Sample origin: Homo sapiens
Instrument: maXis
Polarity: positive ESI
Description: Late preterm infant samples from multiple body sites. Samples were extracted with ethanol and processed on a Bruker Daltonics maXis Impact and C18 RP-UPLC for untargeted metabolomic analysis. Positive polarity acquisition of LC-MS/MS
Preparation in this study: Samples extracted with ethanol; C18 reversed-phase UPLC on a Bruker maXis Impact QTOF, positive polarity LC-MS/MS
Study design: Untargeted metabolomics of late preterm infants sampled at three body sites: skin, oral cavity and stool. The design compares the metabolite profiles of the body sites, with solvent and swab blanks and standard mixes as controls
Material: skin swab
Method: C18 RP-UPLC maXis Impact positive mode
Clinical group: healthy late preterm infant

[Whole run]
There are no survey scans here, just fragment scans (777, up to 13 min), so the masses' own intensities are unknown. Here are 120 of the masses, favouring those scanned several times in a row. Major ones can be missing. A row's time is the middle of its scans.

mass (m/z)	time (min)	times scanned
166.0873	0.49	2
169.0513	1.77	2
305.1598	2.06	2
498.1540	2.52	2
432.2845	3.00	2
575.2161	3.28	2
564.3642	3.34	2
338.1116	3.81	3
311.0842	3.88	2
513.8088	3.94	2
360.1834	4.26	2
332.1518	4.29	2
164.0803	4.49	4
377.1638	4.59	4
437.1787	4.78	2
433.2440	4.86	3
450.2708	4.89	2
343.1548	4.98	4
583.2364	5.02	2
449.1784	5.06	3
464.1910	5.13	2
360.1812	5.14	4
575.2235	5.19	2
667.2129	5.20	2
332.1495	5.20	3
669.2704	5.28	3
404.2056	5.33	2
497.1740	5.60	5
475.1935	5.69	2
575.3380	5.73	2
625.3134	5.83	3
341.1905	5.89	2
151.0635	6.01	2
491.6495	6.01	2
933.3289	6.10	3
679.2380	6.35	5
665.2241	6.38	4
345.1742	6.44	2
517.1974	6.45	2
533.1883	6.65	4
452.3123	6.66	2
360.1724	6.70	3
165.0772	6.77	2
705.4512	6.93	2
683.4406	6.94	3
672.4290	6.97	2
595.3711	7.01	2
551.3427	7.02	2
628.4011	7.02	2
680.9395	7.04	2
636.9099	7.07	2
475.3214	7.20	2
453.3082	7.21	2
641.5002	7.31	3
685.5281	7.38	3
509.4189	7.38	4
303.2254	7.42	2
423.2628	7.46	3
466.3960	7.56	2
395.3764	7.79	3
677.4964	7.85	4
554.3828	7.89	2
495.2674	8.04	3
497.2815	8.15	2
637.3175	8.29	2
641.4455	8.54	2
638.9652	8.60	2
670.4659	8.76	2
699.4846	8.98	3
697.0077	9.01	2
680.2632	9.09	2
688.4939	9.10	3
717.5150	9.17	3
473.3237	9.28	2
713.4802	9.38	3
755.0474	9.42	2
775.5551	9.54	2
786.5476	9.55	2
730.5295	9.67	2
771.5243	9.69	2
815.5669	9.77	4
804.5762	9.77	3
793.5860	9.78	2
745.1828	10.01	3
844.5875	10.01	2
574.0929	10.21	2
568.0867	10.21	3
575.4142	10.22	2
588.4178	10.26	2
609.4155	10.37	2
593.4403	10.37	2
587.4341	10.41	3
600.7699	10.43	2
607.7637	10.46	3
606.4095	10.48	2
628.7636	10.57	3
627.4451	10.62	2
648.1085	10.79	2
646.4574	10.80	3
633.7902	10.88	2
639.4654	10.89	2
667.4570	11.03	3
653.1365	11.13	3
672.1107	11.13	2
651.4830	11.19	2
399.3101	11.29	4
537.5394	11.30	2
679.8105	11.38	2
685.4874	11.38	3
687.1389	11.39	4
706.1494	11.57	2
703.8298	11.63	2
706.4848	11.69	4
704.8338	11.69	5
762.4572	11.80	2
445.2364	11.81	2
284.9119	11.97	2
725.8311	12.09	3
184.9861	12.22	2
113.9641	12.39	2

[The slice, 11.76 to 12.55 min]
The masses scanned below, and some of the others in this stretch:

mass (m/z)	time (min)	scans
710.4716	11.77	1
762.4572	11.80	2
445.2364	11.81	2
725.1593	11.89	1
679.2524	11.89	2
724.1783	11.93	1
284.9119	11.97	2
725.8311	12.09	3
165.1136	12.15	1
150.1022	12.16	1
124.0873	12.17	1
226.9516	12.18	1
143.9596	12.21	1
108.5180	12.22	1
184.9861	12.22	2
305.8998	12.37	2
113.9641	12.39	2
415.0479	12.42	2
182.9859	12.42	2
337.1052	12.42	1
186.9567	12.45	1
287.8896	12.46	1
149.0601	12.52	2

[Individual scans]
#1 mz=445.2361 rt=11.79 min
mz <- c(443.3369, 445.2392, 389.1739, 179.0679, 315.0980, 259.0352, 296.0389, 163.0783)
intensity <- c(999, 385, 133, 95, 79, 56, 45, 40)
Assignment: Best ion formula, uncertain: C20H39NaO7P+. A better scan would help confirm this. Some main peaks are unassigned, so the spectrum may be mixed.

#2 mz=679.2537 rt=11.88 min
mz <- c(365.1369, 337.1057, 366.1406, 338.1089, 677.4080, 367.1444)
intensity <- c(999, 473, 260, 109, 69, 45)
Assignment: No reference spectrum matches. Tentative formulas, best first: C40H39O10+, score 0.14.

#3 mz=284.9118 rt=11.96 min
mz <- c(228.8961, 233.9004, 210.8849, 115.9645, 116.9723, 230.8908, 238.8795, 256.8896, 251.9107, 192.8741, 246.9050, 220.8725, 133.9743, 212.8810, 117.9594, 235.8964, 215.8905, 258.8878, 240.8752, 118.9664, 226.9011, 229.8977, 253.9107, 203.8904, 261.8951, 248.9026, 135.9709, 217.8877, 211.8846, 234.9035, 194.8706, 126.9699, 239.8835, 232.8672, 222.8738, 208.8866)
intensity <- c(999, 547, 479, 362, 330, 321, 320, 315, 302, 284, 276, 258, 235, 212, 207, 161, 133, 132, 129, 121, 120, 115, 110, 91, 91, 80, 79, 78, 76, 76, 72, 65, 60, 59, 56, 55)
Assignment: Likely inorganic or metal-containing ion.

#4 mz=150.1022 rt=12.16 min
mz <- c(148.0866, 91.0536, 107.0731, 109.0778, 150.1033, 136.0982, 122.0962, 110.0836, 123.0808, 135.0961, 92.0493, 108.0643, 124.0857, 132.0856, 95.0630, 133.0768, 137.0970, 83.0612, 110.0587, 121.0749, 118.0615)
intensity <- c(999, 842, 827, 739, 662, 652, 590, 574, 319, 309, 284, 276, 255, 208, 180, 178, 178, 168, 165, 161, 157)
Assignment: Ion formula C8H12N3+; adduct and structure open.
Assigned peaks: 150.1033: C8H12N3+ precursor; 133.0768: C8H9N2+ loss of NH3; 124.0857: C6H10N3+ loss of C2H2; 121.0749: C7H9N2+ loss of CH3N; 109.0778: C6H9N2+ loss of C2H3N; 92.0493: C6H6N+ loss of C2H6N2; 91.0536: C7H7+ loss of CH5N3; 83.0612: C4H7N2+ loss of C4H5N

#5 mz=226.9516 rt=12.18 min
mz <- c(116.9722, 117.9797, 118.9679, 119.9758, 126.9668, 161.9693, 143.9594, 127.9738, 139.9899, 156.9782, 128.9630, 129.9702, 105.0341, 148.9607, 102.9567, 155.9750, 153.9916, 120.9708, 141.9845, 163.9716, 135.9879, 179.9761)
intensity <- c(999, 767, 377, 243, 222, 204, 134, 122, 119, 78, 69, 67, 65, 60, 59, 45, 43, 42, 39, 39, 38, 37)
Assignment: Likely salt cluster ion.

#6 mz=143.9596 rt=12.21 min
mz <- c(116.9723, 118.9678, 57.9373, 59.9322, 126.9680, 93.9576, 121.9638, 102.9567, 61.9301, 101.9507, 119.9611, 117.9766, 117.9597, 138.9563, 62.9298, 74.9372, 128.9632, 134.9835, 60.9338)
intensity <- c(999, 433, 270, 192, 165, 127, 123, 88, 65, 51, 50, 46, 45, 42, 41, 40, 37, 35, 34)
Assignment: Likely inorganic or metal-containing ion.

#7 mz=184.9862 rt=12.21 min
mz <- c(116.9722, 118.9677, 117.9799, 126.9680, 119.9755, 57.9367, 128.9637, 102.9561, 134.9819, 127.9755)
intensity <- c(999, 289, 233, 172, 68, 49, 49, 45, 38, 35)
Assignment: Likely inorganic or metal-containing ion.

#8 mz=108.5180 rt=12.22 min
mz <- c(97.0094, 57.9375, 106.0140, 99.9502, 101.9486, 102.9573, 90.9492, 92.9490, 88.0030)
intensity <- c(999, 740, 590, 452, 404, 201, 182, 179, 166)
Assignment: Likely inorganic or metal-containing ion. A better scan would help confirm this.

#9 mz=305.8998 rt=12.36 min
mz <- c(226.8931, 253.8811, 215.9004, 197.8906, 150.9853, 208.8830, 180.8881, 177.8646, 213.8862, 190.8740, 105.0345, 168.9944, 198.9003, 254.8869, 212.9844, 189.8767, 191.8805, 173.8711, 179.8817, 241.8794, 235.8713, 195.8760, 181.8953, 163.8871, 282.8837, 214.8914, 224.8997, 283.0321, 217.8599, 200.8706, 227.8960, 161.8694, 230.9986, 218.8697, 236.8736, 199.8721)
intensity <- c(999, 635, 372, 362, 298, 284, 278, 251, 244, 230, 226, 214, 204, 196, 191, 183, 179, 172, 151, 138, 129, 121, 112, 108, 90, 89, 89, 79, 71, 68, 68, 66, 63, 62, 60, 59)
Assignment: Likely inorganic or metal-containing ion.

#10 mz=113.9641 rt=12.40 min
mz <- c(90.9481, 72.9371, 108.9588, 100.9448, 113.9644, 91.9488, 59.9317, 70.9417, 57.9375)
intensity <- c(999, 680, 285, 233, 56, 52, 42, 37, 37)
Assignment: Likely inorganic or metal-containing ion.

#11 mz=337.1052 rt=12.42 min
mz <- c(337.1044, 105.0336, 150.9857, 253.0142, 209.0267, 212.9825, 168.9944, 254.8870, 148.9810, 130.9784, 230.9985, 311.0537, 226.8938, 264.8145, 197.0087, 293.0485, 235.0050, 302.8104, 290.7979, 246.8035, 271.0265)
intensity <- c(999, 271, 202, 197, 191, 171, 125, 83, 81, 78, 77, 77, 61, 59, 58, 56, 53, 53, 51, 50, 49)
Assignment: Best ion formula, uncertain: C18H18NaO5+. A better scan would help confirm this.

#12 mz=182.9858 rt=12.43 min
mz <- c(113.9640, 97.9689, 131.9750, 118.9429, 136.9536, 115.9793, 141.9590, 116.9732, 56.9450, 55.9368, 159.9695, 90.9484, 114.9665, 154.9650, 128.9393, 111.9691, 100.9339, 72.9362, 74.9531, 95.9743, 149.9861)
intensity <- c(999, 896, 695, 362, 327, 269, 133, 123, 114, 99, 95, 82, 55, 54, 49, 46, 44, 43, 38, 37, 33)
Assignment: Likely inorganic or metal-containing ion.

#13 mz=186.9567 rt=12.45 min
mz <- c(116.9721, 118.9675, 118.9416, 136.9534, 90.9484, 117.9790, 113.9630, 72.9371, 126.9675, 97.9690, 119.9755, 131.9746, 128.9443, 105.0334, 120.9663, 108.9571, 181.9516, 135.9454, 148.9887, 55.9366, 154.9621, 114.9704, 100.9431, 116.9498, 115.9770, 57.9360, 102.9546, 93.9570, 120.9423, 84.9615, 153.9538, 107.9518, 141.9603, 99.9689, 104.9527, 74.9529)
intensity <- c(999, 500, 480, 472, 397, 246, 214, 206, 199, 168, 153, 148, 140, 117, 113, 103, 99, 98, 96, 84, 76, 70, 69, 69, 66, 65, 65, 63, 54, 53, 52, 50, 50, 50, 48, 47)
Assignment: Likely inorganic or metal-containing ion.

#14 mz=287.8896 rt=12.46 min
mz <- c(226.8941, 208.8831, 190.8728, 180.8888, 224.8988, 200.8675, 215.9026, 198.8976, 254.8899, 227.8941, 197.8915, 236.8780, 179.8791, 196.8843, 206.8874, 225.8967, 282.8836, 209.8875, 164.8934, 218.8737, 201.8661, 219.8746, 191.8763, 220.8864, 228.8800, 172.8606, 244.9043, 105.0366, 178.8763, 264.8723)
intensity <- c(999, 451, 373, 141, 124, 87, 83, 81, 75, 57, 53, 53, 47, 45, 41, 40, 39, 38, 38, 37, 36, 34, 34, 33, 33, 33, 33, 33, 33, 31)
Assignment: Likely inorganic or metal-containing ion.

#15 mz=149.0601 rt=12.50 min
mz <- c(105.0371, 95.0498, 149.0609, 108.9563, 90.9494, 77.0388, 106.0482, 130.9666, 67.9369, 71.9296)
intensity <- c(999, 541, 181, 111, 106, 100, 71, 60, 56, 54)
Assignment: Ion formula C9H9O2+; adduct and structure open. A better scan would help confirm this. Some main peaks are unassigned, so the spectrum may be mixed.

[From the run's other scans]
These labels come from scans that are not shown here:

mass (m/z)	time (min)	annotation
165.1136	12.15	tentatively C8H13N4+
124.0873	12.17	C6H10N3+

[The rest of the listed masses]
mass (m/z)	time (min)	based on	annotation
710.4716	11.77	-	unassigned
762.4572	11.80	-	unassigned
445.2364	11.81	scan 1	tentatively C20H39NaO7P+ (the spectrum may be mixed)
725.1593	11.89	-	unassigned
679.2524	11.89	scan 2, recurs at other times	unassigned (perhaps background, or a peak's tail)
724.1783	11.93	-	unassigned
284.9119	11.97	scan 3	probably an inorganic or metal-containing ion
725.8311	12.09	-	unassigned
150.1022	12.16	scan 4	C8H12N3+
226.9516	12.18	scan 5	probably a salt cluster ion
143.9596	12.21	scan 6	probably an inorganic or metal-containing ion
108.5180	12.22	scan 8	probably an inorganic or metal-containing ion
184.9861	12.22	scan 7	probably an inorganic or metal-containing ion
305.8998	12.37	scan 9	probably an inorganic or metal-containing ion
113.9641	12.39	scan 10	probably an inorganic or metal-containing ion
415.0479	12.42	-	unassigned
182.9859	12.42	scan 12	probably an inorganic or metal-containing ion
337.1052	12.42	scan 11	tentatively C18H18NaO5+
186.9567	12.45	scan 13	probably an inorganic or metal-containing ion
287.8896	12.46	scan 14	probably an inorganic or metal-containing ion
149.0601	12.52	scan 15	probably C9H9O2+ (the spectrum may be mixed)